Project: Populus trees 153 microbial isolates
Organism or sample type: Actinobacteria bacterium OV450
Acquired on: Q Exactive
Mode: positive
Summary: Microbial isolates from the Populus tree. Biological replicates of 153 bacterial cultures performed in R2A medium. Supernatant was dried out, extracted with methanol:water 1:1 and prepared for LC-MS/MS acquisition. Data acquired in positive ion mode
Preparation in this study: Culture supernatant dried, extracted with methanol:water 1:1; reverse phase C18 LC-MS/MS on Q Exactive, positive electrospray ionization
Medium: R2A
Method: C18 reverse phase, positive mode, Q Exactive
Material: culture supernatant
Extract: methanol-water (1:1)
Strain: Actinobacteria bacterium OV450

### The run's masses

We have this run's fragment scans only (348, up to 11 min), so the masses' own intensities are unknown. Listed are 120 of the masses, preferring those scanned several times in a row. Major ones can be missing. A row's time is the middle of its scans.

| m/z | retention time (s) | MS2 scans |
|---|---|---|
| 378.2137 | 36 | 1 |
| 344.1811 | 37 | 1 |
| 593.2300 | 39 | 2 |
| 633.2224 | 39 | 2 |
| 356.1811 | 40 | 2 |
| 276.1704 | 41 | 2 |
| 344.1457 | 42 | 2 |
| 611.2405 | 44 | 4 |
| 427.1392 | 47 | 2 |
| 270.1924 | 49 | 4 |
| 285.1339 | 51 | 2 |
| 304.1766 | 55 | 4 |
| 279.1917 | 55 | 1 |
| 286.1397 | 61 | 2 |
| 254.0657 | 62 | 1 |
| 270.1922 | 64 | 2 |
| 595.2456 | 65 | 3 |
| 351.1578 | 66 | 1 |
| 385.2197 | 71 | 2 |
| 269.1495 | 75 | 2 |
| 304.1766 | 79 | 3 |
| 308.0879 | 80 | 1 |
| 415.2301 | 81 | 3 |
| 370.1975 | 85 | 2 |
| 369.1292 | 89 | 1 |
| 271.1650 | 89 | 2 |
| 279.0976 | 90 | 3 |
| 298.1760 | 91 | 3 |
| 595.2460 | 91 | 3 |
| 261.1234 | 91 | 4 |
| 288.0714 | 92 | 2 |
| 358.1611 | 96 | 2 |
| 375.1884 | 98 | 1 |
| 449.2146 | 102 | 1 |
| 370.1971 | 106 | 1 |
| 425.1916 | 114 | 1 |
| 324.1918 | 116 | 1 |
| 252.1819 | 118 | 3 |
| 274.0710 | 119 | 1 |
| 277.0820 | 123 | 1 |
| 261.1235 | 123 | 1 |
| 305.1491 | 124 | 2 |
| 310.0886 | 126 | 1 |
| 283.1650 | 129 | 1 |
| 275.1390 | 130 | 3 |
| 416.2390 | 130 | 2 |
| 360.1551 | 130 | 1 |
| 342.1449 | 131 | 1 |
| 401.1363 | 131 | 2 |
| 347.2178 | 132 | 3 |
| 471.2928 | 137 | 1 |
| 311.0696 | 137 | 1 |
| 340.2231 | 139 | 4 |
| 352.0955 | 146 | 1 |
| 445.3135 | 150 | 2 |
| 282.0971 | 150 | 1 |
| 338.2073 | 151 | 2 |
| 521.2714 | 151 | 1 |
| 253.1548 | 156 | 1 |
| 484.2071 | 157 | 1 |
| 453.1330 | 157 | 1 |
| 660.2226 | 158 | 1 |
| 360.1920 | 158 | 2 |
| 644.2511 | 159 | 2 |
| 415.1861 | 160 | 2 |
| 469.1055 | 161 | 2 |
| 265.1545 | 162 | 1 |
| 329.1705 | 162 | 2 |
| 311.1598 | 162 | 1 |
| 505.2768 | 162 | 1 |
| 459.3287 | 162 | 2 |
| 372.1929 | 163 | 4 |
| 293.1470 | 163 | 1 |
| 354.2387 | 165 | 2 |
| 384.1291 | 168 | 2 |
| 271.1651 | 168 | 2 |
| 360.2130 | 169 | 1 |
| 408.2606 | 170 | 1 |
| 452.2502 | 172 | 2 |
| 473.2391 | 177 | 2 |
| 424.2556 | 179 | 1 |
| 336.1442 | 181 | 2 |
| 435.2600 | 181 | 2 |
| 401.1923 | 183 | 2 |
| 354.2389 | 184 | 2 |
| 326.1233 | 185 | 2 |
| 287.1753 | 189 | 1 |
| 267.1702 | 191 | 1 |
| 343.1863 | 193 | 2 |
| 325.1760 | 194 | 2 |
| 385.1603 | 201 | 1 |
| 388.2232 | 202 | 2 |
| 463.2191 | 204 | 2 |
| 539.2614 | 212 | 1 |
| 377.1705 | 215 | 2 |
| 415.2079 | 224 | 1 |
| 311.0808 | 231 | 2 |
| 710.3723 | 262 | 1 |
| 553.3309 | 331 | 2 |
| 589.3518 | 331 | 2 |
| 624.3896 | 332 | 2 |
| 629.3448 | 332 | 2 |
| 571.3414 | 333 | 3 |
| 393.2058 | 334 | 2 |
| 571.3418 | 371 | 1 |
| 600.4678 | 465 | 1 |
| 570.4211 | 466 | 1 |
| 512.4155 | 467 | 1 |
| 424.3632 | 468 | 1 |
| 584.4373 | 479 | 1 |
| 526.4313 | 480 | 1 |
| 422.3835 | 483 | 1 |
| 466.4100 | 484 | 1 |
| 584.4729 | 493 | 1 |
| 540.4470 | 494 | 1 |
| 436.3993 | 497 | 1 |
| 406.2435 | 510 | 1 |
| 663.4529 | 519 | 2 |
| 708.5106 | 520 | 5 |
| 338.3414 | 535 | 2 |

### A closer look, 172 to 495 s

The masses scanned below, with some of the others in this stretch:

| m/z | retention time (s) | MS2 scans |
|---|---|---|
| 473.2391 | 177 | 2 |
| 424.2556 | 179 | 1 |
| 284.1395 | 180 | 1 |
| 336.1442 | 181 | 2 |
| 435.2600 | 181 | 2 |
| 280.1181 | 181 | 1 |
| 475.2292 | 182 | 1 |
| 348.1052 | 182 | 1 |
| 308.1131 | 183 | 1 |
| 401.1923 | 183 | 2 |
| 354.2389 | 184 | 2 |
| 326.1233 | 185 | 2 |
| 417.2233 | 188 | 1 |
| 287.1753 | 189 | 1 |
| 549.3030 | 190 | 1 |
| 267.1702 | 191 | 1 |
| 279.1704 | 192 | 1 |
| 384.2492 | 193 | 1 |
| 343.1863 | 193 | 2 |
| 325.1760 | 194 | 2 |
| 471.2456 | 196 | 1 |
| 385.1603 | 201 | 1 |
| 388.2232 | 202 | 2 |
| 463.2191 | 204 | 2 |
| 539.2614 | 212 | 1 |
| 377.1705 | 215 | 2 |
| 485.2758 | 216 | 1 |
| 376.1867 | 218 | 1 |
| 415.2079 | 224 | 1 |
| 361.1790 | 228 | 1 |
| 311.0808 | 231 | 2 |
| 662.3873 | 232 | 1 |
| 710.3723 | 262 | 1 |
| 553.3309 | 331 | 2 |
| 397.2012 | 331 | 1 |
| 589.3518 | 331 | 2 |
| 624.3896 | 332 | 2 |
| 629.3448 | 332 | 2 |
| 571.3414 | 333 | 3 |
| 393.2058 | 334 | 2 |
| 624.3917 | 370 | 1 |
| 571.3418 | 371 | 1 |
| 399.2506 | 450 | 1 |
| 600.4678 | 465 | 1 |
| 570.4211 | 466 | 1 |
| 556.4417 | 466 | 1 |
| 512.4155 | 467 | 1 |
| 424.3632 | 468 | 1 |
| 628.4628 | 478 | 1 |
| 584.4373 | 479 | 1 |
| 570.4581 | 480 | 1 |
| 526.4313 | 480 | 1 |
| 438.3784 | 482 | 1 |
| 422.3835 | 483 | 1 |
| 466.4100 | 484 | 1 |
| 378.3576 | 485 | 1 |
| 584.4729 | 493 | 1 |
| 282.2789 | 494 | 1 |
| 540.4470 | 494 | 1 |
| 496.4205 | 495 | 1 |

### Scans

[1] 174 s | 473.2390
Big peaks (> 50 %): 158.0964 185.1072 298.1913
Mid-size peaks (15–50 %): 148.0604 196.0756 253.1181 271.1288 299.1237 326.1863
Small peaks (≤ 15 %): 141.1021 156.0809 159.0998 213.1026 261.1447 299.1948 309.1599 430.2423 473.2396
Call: C24H33N4O6+; most likely C24H32N4O6 as [M+H]+. No structure assigned. Confidence 0.98.
Peak formulas, by exact mass:
473.2396 = precursor
326.1863 = C19H24N3O2+
309.1599 = C19H21N2O2+
299.1237 = C13H19N2O6+
298.1913 = C18H24N3O+
271.1288 = C12H19N2O5+
261.1447 = C11H21N2O5+
253.1181 = C12H17N2O4+
213.1026 = C13H13N2O+
196.0756 = C13H10NO+
185.1072 = C12H13N2+
158.0964 = C11H12N+
156.0809 = C11H10N+
148.0604 = C5H10NO4+
141.1021 = C7H13N2O+

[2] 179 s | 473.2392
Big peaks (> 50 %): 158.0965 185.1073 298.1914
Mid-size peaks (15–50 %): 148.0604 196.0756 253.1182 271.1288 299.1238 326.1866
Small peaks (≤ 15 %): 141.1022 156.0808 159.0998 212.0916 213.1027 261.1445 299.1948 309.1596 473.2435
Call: C24H33N4O6+; most likely C24H32N4O6 as [M+H]+. No structure assigned. Confidence 0.98.
Peak formulas, by exact mass:
473.2435 = precursor
326.1866 = C19H24N3O2+
309.1596 = C19H21N2O2+
299.1238 = C13H19N2O6+
298.1914 = C18H24N3O+
271.1288 = C12H19N2O5+
261.1445 = C11H21N2O5+
253.1182 = C12H17N2O4+
213.1027 = C13H13N2O+
212.0916 = C10H14NO4+
196.0756 = C13H10NO+
185.1073 = C12H13N2+
158.0965 = C11H12N+
156.0808 = C11H10N+
148.0604 = C5H10NO4+
141.1022 = C7H13N2O+

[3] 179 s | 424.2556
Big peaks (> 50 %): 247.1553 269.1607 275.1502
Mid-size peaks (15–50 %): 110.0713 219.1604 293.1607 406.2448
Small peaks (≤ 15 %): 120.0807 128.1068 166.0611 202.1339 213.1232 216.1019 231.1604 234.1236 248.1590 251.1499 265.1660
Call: C20H34N5O5+; most likely C20H33N5O5 as [M+H]+. No structure assigned. Confidence 0.95.
Peak formulas, by exact mass:
406.2448 = C20H32N5O4+
293.1607 = C14H21N4O3+
275.1502 = C14H19N4O2+
269.1607 = C12H21N4O3+
265.1660 = C13H21N4O2+
251.1499 = C12H19N4O2+
247.1553 = C13H19N4O+
234.1236 = C12H16N3O2+
231.1604 = C13H19N4+
219.1604 = C12H19N4+
216.1019 = C13H14NO2+
213.1232 = C10H17N2O3+
202.1339 = C12H16N3+
166.0611 = C7H8N3O2+
128.1068 = C7H14NO+
120.0807 = C8H10N+
110.0713 = C5H8N3+

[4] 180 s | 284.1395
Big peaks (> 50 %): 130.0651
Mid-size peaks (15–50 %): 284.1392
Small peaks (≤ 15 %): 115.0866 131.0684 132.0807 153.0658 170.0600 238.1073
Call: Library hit: cyclo(L-Trp-L-Pro); C16H17N3O2; [M+H]+; O=C1NC(Cc2c[nH]c3ccccc23)C(=O)N2CCCC12.
Peak formulas, by exact mass:
284.1392 = precursor
170.0600 = C11H8NO+
153.0658 = C7H9N2O2+ (piece *C1NC(=O)C2CCCN2C1=O)
132.0807 = C9H10N+ (piece *Cc1c[nH]c2ccccc12)
130.0651 = C9H8N+ indolylmethyl (quinolinium)
115.0866 = C5H11N2O+

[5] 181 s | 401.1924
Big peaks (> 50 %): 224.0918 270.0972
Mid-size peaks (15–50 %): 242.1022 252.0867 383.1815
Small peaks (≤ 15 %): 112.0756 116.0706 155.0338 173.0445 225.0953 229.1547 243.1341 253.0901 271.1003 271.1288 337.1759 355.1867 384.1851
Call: C18H29N2O8+; most likely C18H28N2O8 as [M+H]+. No structure assigned. Confidence 0.99.
Peak formulas, by exact mass:
383.1815 = C18H27N2O7+
355.1867 = C17H27N2O6+
337.1759 = C17H25N2O5+
270.0972 = C12H16NO6+
252.0867 = C12H14NO5+
242.1022 = C11H16NO5+
229.1547 = C11H21N2O3+
224.0918 = C11H14NO4+
173.0445 = C7H9O5+
155.0338 = C7H7O4+
116.0706 = C5H10NO2+

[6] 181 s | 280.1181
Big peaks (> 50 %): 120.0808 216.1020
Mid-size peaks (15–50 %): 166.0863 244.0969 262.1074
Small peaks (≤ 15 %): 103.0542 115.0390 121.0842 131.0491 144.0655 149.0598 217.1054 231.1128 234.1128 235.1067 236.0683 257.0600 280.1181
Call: C14H18NO5+; most likely C14H17NO5 as [M+H]+. No structure assigned. Confidence 1.00.
Possible structures for C14H17NO5 [M+H]+ (probability):
5-[[(1S)-1-carboxy-2-phenylethyl]amino]-5-oxopentanoic acid, O=C(O)CCCC(=O)NC(Cc1ccccc1)C(=O)O 0.14
CC(CC(=O)NC(Cc1ccccc1)C(=O)O)C(=O)O (in silico) 0.04
CC(CC(=O)O)C(=O)NC(Cc1ccccc1)C(=O)O (in silico) 0.04
not listed 0.78
Peak formulas, by exact mass:
280.1181 = precursor
262.1074 = C14H16NO4+
244.0969 = C14H14NO3+
234.1128 = C13H16NO3+
216.1020 = C13H14NO2+
166.0863 = C9H12NO2+
131.0491 = C9H7O+
120.0808 = C8H10N+
115.0390 = C5H7O3+

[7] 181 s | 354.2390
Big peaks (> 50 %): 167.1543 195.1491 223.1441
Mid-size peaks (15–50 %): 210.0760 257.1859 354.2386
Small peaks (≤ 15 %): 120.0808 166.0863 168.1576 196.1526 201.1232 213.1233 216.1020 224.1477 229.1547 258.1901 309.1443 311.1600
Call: C18H32N3O4+; most likely C18H31N3O4 as [M+H]+. No structure assigned. Confidence 0.77.
Peak formulas, by exact mass:
354.2386 = precursor
257.1859 = C13H25N2O3+
229.1547 = C11H21N2O3+
223.1441 = C12H19N2O2+
210.0760 = C10H12NO4+
201.1232 = C9H17N2O3+
195.1491 = C11H19N2O+
167.1543 = C10H19N2+
166.0863 = C9H12NO2+
120.0808 = C8H10N+

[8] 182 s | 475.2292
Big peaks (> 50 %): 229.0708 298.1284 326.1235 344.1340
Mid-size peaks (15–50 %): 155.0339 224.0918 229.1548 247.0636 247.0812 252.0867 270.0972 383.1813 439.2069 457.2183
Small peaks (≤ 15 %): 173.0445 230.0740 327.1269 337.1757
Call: C21H35N2O10+; most likely C21H34N2O10 as [M+H]+. No structure assigned. Confidence 0.82.
Peak formulas, by exact mass:
457.2183 = C21H33N2O9+
439.2069 = C21H31N2O8+
383.1813 = C18H27N2O7+
344.1340 = C15H22NO8+
337.1757 = C17H25N2O5+
326.1235 = C15H20NO7+
298.1284 = C14H20NO6+
270.0972 = C12H16NO6+
252.0867 = C12H14NO5+
247.0812 = C10H15O7+
247.0636 = C16H9NO2+•
229.1548 = C11H21N2O3+
229.0708 = C10H13O6+
224.0918 = C11H14NO4+
173.0445 = C7H9O5+
155.0339 = C7H7O4+

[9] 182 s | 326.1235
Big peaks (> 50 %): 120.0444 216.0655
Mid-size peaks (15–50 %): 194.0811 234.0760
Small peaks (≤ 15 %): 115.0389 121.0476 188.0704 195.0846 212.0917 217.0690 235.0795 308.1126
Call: The ion is C15H20NO7+. Confidence 1.00.
Peak formulas, by exact mass:
308.1126 = C15H18NO6+
234.0760 = C12H12NO4+
216.0655 = C12H10NO3+
194.0811 = C10H12NO3+
120.0444 = C7H6NO+
115.0389 = C5H7O3+

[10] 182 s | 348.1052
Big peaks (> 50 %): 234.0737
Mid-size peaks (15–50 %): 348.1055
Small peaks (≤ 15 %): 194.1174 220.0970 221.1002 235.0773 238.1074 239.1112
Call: C15H19NNaO7+; most likely C15H19NO7 as [M+Na]+. No structure assigned. This ion alone may not settle the call. Confidence 0.93.
Peak formulas, by exact mass:
348.1055 = precursor
238.1074 = C12H16NO4+
234.0737 = C10H13NNaO4+
220.0970 = C12H14NO3+
194.1174 = C11H16NO2+

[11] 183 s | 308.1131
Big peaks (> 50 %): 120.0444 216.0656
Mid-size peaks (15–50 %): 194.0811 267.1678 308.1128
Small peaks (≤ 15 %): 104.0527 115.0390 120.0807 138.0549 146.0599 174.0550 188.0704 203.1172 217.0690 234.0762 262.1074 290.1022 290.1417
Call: C15H18NO6+; most likely C15H17NO6 as [M+H]+. No structure assigned. Confidence 0.84.
Peak formulas, by exact mass:
308.1128 = precursor
290.1022 = C15H16NO5+
234.0762 = C12H12NO4+
216.0656 = C12H10NO3+
194.0811 = C10H12NO3+
188.0704 = C11H10NO2+
138.0549 = C7H8NO2+
120.0444 = C7H6NO+
115.0390 = C5H7O3+

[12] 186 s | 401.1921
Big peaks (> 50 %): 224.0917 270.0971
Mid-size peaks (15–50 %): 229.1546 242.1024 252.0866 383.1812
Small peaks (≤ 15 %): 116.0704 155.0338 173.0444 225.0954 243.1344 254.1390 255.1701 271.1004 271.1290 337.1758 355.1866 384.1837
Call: C18H29N2O8+; most likely C18H28N2O8 as [M+H]+. No structure assigned. Confidence 0.99. Likely class: Carboxylic acids and derivatives.
Peak formulas, by exact mass:
383.1812 = C18H27N2O7+
355.1866 = C17H27N2O6+
337.1758 = C17H25N2O5+
271.1290 = C12H19N2O5+
270.0971 = C12H16NO6+
252.0866 = C12H14NO5+
243.1344 = C11H19N2O4+
242.1024 = C11H16NO5+
229.1546 = C11H21N2O3+
224.0917 = C11H14NO4+
173.0444 = C7H9O5+
155.0338 = C7H7O4+
116.0704 = C5H10NO2+

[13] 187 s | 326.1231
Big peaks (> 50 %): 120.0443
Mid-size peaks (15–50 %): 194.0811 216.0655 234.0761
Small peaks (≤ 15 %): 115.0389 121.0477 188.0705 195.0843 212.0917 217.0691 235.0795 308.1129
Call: Comes out with scan 10, and together they fit one molecule, C15H19NO7, as [M+Na]+ there and [M+H]+ here. So this ion is probably C15H20NO7+.
Possible structures for C15H19NO7 [M+H]+ (probability):
O=C(O)CCCC(=O)Nc1ccccc1C(=O)OCC(O)CO (in silico) 0.21
not listed 0.79
Peak formulas, by exact mass:
308.1129 = C15H18NO6+
234.0761 = C12H12NO4+
216.0655 = C12H10NO3+
212.0917 = C10H14NO4+
194.0811 = C10H12NO3+
120.0443 = C7H6NO+
115.0389 = C5H7O3+

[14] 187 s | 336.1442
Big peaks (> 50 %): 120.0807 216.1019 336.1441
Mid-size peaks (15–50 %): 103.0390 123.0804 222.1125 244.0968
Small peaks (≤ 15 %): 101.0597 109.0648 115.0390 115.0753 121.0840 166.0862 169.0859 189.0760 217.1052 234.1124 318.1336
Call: The ion is C17H22NO6+. Confidence 0.97.
Peak formulas, by exact mass:
336.1441 = precursor
318.1336 = C17H20NO5+
244.0968 = C14H14NO3+
234.1124 = C13H16NO3+
222.1125 = C12H16NO3+
216.1019 = C13H14NO2+
189.0760 = C8H13O5+
169.0859 = C9H13O3+
166.0862 = C9H12NO2+
123.0804 = C8H11O+
120.0807 = C8H10N+
115.0753 = C6H11O2+
115.0390 = C5H7O3+
109.0648 = C7H9O+
103.0390 = C4H7O3+
101.0597 = C5H9O2+

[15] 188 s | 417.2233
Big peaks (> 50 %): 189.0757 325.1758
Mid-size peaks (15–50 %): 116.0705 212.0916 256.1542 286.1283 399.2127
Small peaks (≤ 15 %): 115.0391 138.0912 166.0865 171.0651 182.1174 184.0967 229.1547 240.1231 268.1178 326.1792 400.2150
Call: C19H33N2O8+; most likely C19H32N2O8 as [M+H]+. No structure assigned. Confidence 0.99.
Peak formulas, by exact mass:
399.2127 = C19H31N2O7+
325.1758 = C16H25N2O5+
286.1283 = C13H20NO6+
268.1178 = C13H18NO5+
256.1542 = C13H22NO4+
240.1231 = C12H18NO4+
212.0916 = C10H14NO4+
189.0757 = C8H13O5+
184.0967 = C9H14NO3+
171.0651 = C8H11O4+
116.0705 = C5H10NO2+

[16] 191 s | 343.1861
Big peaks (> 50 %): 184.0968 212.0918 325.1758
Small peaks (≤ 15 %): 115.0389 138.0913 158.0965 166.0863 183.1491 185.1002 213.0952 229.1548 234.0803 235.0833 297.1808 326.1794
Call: C16H27N2O6+; most likely C16H26N2O6 as [M+H]+. No structure assigned. Confidence 0.99.
Possible structures for C16H26N2O6 [M+H]+ (probability):
CCC(C)C(NC(=O)C1CCCN1C(=O)CCCC(=O)O)C(=O)O (in silico) 0.07
CC(C)CC(NC(=O)C1CCCN1C(=O)CCCC(=O)O)C(=O)O (in silico) 0.05
not listed 0.88
Peak formulas, by exact mass:
325.1758 = C16H25N2O5+
229.1548 = C11H21N2O3+
212.0918 = C10H14NO4+
184.0968 = C9H14NO3+
158.0965 = C11H12N+

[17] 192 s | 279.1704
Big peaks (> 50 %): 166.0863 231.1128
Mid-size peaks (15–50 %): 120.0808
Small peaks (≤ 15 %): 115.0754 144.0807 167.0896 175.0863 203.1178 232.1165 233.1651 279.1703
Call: The ion is C15H23N2O3+. Confidence 0.99. Likely class: Carboxylic acids and derivatives.
Peak formulas, by exact mass:
279.1703 = precursor
233.1651 = C14H21N2O+
231.1128 = C13H15N2O2+
203.1178 = C12H15N2O+
166.0863 = C9H12NO2+
120.0808 = C8H10N+
115.0754 = C6H11O2+

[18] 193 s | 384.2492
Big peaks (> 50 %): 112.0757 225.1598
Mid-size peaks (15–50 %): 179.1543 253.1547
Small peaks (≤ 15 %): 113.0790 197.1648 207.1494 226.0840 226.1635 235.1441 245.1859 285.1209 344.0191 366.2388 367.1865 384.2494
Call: C19H34N3O5+; most likely C19H33N3O5 as [M+H]+. No structure assigned. Confidence 0.99. Likely class: Carboxylic acids and derivatives.
Peak formulas, by exact mass:
384.2494 = precursor
253.1547 = C13H21N2O3+
245.1859 = C12H25N2O3+
235.1441 = C13H19N2O2+
225.1598 = C12H21N2O2+
207.1494 = C12H19N2O+
197.1648 = C11H21N2O+
179.1543 = C11H19N2+
112.0757 = C6H10NO+

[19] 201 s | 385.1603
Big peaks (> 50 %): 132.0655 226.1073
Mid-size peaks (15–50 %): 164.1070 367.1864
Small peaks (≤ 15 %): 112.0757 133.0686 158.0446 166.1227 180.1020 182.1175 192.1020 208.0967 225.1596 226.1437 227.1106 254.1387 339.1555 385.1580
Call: Ion C17H25N2O8+; neutral C17H24N2O8, RDBE 7; structure open.
Peak formulas, by exact mass:
385.1580 = precursor
254.1387 = C13H20NO4+
226.1437 = C12H20NO3+
226.1073 = C11H16NO4+
208.0967 = C11H14NO3+
192.1020 = C11H14NO2+
182.1175 = C10H16NO2+
180.1020 = C10H14NO2+
164.1070 = C10H14NO+
132.0655 = C5H10NO3+
112.0757 = C6H10NO+

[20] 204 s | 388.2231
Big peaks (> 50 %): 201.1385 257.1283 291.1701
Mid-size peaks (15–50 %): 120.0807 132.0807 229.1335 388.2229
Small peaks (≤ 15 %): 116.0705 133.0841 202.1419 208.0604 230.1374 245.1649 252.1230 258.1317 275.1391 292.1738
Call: C21H30N3O4+; most likely C21H29N3O4 as [M+H]+. No structure assigned. Confidence 0.87.
Peak formulas, by exact mass:
388.2229 = precursor
291.1701 = C16H23N2O3+
257.1283 = C15H17N2O2+
229.1335 = C14H17N2O+
201.1385 = C13H17N2+
132.0807 = C9H10N+
120.0807 = C8H10N+

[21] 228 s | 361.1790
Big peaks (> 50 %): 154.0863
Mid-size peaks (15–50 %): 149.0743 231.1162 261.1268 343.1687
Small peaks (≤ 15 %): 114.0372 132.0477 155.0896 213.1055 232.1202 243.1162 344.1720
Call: C16H29N2O5S+; most likely C16H28N2O5S as [M+H]+. No structure assigned. Confidence 0.97.
Peak formulas, by exact mass:
343.1687 = C16H27N2O4S+
261.1268 = C11H21N2O3S+
231.1162 = C10H19N2O2S+
213.1055 = C10H17N2OS+
154.0863 = C8H12NO2+
149.0743 = C5H13N2OS+
132.0477 = C5H10NOS+

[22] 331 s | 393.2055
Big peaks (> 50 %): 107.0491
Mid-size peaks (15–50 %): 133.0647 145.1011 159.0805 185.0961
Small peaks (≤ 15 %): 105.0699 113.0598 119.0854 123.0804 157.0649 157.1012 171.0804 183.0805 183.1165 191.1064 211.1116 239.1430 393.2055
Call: C25H29O4+; most likely C25H28O4 as [M+H]+. No structure assigned. Confidence 0.85.
Possible structures for C25H28O4 [M+H]+ (probability):
O=C(O)C1=CC(O)C2CC3C(CCC=CCc4ccc(O)cc4)C4C=CC1C2C43 0.12
not listed 0.88
Peak formulas, by exact mass:
393.2055 = precursor
239.1430 = C17H19O+
211.1116 = C15H15O+
191.1064 = C12H15O2+
185.0961 = C13H13O+
183.1165 = C14H15+
183.0805 = C13H11O+
171.0804 = C12H11O+
159.0805 = C11H11O+
157.1012 = C12H13+
157.0649 = C11H9O+
145.1011 = C11H13+
133.0647 = C9H9O+
123.0804 = C8H11O+
119.0854 = C9H11+
113.0598 = C6H9O2+
107.0491 = C7H7O+
105.0699 = C8H9+

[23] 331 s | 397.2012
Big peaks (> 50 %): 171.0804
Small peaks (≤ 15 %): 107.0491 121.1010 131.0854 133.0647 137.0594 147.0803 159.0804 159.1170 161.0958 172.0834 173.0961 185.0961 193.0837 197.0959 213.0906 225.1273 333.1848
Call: The ion is best explained as C24H29O5+.
Peak formulas, by exact mass:
333.1848 = C23H25O2+
225.1273 = C16H17O+
213.0906 = C14H13O2+
197.0959 = C14H13O+
185.0961 = C13H13O+
173.0961 = C12H13O+
171.0804 = C12H11O+
159.1170 = C12H15+
159.0804 = C11H11O+
133.0647 = C9H9O+
121.1010 = C9H13+
107.0491 = C7H7O+

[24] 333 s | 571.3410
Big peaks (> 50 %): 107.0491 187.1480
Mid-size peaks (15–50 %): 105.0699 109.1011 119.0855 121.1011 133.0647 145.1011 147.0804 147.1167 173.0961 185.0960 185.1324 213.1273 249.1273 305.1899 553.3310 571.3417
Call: Ion formula probably C37H47O5+. Confidence 0.82.
Peak formulas, by exact mass:
571.3417 = precursor
553.3310 = C37H45O4+
305.1899 = C22H25O+
249.1273 = C18H17O+
213.1273 = C15H17O+
187.1480 = C14H19+
185.1324 = C14H17+
185.0960 = C13H13O+
173.0961 = C12H13O+
147.1167 = C11H15+
147.0804 = C10H11O+
145.1011 = C11H13+
133.0647 = C9H9O+
121.1011 = C9H13+
119.0855 = C9H11+
109.1011 = C8H13+
107.0491 = C7H7O+
105.0699 = C8H9+

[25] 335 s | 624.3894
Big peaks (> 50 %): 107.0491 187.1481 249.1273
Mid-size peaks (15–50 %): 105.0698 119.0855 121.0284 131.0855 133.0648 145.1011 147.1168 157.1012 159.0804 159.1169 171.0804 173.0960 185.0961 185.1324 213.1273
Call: [M+NH4]+ of C37H50O7; a weak lead is Elansolid B1, CC(C=CC(=O)O)=CCC(O)C(C)C(O)C=CC=CC=CC1C(C)=CC2C(C1C(O)c1ccc(O)cc1)C(C)(C)CC2(C)O or something close to it. Confidence 0.52.
Possible structures for C37H50O7 [M+NH4]+ (probability):
Elansolid B1, CC(C=CC(=O)O)=CCC(O)C(C)C(O)C=CC=CC=CC1C(C)=CC2C(C1C(O)c1ccc(O)cc1)C(C)(C)CC2(C)O 0.29
not listed 0.71
Peak formulas, by exact mass:
249.1273 = C18H17O+
213.1273 = C15H17O+
187.1481 = C14H19+
185.1324 = C14H17+
185.0961 = C13H13O+
173.0960 = C12H13O+
171.0804 = C12H11O+
159.1169 = C12H15+
159.0804 = C11H11O+
157.1012 = C12H13+
147.1168 = C11H15+
145.1011 = C11H13+
133.0648 = C9H9O+
131.0855 = C10H11+
121.0284 = C7H5O2+
119.0855 = C9H11+
107.0491 = C7H7O+
105.0698 = C8H9+

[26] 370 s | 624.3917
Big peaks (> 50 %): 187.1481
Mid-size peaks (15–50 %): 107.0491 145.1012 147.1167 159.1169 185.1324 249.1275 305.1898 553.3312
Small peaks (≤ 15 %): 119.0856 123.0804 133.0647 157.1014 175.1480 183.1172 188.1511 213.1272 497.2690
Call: [M+NH4]+ of C37H50O7; a weak lead is Elansolid B1, CC(C=CC(=O)O)=CCC(O)C(C)C(O)C=CC=CC=CC1C(C)=CC2C(C1C(O)c1ccc(O)cc1)C(C)(C)CC2(C)O or something close to it. Confidence 0.52.
Possible structures for C37H50O7 [M+NH4]+ (probability):
Elansolid B1, CC(C=CC(=O)O)=CCC(O)C(C)C(O)C=CC=CC=CC1C(C)=CC2C(C1C(O)c1ccc(O)cc1)C(C)(C)CC2(C)O 0.25
not listed 0.75
Peak formulas, by exact mass:
553.3312 = C37H45O4+
305.1898 = C22H25O+
249.1275 = C18H17O+
213.1272 = C15H17O+
187.1481 = C14H19+
185.1324 = C14H17+
183.1172 = C14H15+
175.1480 = C13H19+
159.1169 = C12H15+
157.1014 = C12H13+
147.1167 = C11H15+
145.1012 = C11H13+
133.0647 = C9H9O+
123.0804 = C8H11O+
119.0856 = C9H11+
107.0491 = C7H7O+

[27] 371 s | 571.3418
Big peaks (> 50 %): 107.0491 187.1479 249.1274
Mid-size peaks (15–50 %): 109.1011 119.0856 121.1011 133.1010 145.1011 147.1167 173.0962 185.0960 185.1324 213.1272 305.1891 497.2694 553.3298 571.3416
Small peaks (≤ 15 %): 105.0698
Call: Elutes with scan 26, and together they fit one molecule, C37H50O7, as [M+NH4]+ there and [M+H-2H2O]+ here. The ion is then C37H47O5+.
Peak formulas, by exact mass:
571.3416 = precursor
553.3298 = C37H45O4+
497.2694 = C33H37O4+
305.1891 = C22H25O+
249.1274 = C18H17O+
213.1272 = C15H17O+
187.1479 = C14H19+
185.1324 = C14H17+
185.0960 = C13H13O+
173.0962 = C12H13O+
147.1167 = C11H15+
145.1011 = C11H13+
133.1010 = C10H13+
121.1011 = C9H13+
119.0856 = C9H11+
109.1011 = C8H13+
107.0491 = C7H7O+
105.0698 = C8H9+

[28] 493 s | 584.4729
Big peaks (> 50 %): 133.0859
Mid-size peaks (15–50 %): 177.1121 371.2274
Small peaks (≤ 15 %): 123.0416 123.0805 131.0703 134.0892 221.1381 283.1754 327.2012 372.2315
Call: Ion formula probably C30H66NO9+. Confidence 0.66.
Possible structures for C30H62O9 [M+NH4]+ (probability):
CCCCCCCCCCCCCCOCCOCCOCCOCCOCCOCCOCCOCCO 0.47
not listed 0.53
Peak formulas, by exact mass:
371.2274 = C16H35O9+
327.2012 = C14H31O8+
283.1754 = C12H27O7+
177.1121 = C8H17O4+
133.0859 = C6H13O3+

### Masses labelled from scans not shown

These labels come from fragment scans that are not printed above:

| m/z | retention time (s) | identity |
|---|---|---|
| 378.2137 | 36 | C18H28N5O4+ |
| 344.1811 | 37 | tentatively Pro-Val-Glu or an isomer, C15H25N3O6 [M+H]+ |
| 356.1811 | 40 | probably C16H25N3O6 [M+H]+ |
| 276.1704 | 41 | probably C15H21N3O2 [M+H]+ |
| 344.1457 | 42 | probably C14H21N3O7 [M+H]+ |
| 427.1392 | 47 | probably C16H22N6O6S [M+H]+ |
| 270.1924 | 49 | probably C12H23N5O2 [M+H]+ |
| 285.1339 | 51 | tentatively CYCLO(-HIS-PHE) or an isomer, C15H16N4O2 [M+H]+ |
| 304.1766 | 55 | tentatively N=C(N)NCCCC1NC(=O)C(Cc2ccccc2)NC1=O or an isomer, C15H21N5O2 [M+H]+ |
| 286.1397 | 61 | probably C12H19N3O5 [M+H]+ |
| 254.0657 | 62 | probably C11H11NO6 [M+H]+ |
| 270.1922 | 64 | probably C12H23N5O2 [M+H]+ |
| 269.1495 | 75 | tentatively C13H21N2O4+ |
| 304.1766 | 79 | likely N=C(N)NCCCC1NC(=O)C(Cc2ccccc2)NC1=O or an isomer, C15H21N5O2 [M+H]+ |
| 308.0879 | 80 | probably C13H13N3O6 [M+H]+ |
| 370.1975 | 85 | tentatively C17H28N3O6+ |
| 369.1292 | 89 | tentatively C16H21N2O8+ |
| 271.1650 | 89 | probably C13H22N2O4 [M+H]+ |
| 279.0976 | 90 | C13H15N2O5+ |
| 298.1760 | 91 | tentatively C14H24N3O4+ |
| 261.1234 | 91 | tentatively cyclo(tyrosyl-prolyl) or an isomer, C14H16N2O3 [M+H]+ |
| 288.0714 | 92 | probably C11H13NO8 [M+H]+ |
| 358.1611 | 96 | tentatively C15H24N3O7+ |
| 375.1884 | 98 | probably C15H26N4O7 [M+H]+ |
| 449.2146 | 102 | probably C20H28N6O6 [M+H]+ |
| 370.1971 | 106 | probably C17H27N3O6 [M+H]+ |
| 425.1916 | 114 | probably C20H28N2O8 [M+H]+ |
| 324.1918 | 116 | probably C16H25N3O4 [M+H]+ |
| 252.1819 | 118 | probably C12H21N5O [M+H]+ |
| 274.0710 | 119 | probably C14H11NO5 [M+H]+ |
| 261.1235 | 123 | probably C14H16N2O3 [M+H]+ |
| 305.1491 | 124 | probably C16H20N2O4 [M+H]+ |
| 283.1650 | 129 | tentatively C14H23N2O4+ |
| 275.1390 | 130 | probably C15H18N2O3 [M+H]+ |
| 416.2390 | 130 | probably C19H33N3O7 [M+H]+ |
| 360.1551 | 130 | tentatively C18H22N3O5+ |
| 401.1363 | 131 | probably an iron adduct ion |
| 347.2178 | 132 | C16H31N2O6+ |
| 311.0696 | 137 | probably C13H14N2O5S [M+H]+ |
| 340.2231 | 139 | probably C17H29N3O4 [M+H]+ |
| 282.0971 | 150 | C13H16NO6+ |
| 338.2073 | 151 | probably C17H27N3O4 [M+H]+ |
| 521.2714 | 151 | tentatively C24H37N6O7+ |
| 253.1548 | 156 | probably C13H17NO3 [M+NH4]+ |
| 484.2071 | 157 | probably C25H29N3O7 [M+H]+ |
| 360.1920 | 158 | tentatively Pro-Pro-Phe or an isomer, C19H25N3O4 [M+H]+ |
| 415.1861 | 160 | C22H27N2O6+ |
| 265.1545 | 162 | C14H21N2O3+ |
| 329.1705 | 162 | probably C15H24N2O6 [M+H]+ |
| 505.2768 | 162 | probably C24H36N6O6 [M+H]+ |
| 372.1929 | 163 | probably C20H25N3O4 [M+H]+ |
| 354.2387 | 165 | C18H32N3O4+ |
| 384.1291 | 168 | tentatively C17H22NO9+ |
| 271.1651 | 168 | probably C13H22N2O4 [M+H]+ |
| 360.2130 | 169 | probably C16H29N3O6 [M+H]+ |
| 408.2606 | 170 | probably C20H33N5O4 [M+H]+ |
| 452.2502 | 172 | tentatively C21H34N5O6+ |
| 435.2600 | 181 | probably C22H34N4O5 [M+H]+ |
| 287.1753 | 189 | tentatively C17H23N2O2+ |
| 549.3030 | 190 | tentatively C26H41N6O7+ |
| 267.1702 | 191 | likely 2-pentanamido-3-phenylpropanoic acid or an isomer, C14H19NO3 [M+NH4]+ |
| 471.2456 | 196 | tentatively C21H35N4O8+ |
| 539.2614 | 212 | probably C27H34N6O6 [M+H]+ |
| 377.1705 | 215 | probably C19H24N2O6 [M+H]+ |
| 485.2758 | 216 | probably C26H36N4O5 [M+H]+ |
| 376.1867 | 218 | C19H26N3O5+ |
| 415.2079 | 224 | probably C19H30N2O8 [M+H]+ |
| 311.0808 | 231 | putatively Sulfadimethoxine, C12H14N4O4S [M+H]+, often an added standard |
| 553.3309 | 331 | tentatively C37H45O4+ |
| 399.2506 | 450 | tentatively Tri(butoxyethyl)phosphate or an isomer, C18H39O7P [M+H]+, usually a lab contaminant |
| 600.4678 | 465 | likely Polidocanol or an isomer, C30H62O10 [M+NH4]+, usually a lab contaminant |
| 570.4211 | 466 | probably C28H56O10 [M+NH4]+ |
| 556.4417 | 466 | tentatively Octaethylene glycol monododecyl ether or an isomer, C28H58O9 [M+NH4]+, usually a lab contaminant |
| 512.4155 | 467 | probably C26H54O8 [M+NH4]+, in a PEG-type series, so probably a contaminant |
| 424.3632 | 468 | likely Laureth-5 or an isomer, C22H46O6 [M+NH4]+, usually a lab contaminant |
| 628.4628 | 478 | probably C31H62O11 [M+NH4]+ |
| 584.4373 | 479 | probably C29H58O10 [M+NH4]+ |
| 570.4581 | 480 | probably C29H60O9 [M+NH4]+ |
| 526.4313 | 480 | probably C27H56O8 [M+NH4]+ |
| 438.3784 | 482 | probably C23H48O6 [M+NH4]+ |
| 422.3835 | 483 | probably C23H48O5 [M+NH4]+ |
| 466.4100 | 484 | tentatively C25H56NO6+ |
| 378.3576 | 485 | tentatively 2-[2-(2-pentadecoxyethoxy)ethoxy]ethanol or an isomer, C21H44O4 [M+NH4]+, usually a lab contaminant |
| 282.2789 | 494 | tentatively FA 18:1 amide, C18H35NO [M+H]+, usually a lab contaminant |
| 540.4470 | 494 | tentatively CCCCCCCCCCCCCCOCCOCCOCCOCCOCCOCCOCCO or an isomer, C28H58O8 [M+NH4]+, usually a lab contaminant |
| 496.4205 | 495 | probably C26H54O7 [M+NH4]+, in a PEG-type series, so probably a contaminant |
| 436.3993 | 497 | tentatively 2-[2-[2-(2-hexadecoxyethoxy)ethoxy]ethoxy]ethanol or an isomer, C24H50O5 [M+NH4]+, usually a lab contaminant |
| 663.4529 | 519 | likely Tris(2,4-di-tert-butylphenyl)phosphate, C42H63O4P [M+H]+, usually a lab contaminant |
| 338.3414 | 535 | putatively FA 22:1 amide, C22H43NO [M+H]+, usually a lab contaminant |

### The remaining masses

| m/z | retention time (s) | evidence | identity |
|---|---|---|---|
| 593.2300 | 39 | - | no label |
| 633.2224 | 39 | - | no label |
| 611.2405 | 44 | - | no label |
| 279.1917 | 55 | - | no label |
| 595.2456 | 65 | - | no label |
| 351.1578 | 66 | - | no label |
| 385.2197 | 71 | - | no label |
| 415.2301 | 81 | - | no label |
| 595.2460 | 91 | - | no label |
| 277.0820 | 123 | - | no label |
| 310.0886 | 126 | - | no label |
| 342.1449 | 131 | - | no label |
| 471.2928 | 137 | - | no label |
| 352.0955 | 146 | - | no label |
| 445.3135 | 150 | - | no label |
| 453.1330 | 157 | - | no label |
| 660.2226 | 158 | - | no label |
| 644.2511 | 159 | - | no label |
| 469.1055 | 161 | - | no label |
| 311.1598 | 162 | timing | probably [M+H-H2O]+ of the molecule that gives 329.1705 (C15H24N2O6) |
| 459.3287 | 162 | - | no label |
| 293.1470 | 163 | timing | probably [M+Na]+ of the molecule that gives 271.1651 (C13H22N2O4) |
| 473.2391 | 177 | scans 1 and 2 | probably C24H32N4O6 [M+H]+ |
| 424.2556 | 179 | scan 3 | probably C20H33N5O5 [M+H]+ |
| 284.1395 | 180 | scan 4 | putatively cyclo(L-Trp-L-Pro), C16H17N3O2 [M+H]+ |
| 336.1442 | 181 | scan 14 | C17H22NO6+ |
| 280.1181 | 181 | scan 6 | probably C14H17NO5 [M+H]+ |
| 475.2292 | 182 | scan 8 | probably C21H34N2O10 [M+H]+ |
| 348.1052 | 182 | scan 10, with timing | probably [M+Na]+ of the molecule that gives 326.1233 (C15H19NO7) |
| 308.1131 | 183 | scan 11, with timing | probably [M+H-H2O]+ of the molecule that gives 326.1233 (C15H19NO7) |
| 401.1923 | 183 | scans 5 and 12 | probably C18H28N2O8 [M+H]+ |
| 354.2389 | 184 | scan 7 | probably C18H31N3O4 [M+H]+ |
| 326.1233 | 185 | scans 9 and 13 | probably C15H19NO7 [M+H]+ |
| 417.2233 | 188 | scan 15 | probably C19H32N2O8 [M+H]+ |
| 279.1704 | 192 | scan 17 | C15H23N2O3+ |
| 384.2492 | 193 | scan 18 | probably C19H33N3O5 [M+H]+ |
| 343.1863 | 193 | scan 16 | probably C16H26N2O6 [M+H]+ |
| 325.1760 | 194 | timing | probably [M+H-H2O]+ of the molecule that gives 343.1863 (C16H26N2O6) |
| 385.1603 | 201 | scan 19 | C17H25N2O8+ |
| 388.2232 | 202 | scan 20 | probably C21H29N3O4 [M+H]+ |
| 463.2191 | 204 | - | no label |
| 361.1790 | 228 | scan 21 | probably C16H28N2O5S [M+H]+ |
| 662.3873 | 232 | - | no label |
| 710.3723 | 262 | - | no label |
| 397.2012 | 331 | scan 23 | C24H29O5+ |
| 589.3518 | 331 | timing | probably [M+H-H2O]+ of the molecule that gives 624.3896 (tentatively Elansolid B1 or an isomer) |
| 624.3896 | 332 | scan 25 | tentatively Elansolid B1 or an isomer, C37H50O7 [M+NH4]+ |
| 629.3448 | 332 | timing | probably [M+Na]+ of the molecule that gives 624.3896 (tentatively Elansolid B1 or an isomer) |
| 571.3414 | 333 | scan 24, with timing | probably [M+H-2H2O]+ of the molecule that gives 624.3896 (tentatively Elansolid B1 or an isomer) |
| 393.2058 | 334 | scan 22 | probably C25H28O4 [M+H]+ |
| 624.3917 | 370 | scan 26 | tentatively Elansolid B1 or an isomer, C37H50O7 [M+NH4]+ |
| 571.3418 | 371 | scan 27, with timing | probably [M+H-2H2O]+ of the molecule that gives 624.3917 (tentatively Elansolid B1 or an isomer) |
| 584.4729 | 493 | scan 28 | tentatively C30H66NO9+, in a PEG-type series, so probably a contaminant |
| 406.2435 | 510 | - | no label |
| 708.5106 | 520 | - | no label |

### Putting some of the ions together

- At 162 s, 2 masses probably come from one molecule, C15H24N2O6: 329.1705 [M+H]+ and 311.1598 [M+H-H2O]+.
- At 168 s, 2 masses probably come from one molecule, C13H22N2O4: 271.1651 [M+H]+ and 293.1470 [M+Na]+.
- At 185 s, 3 masses probably come from one molecule, C15H19NO7: 326.1233 [M+H]+, 348.1052 [M+Na]+ and 308.1131 [M+H-H2O]+.
- At 193 s, 2 masses probably come from one molecule, C16H26N2O6: 343.1863 [M+H]+ and 325.1760 [M+H-H2O]+.
- At 332 s, 4 masses probably come from one molecule, tentatively Elansolid B1 or an isomer (C37H50O7): 624.3896 [M+NH4]+, 629.3448 [M+Na]+, 589.3518 [M+H-H2O]+ and 571.3414 [M+H-2H2O]+.
- At 370 s, 2 masses probably come from one molecule, tentatively Elansolid B1 or an isomer (C37H50O7): 624.3917 [M+NH4]+ and 571.3418 [M+H-2H2O]+.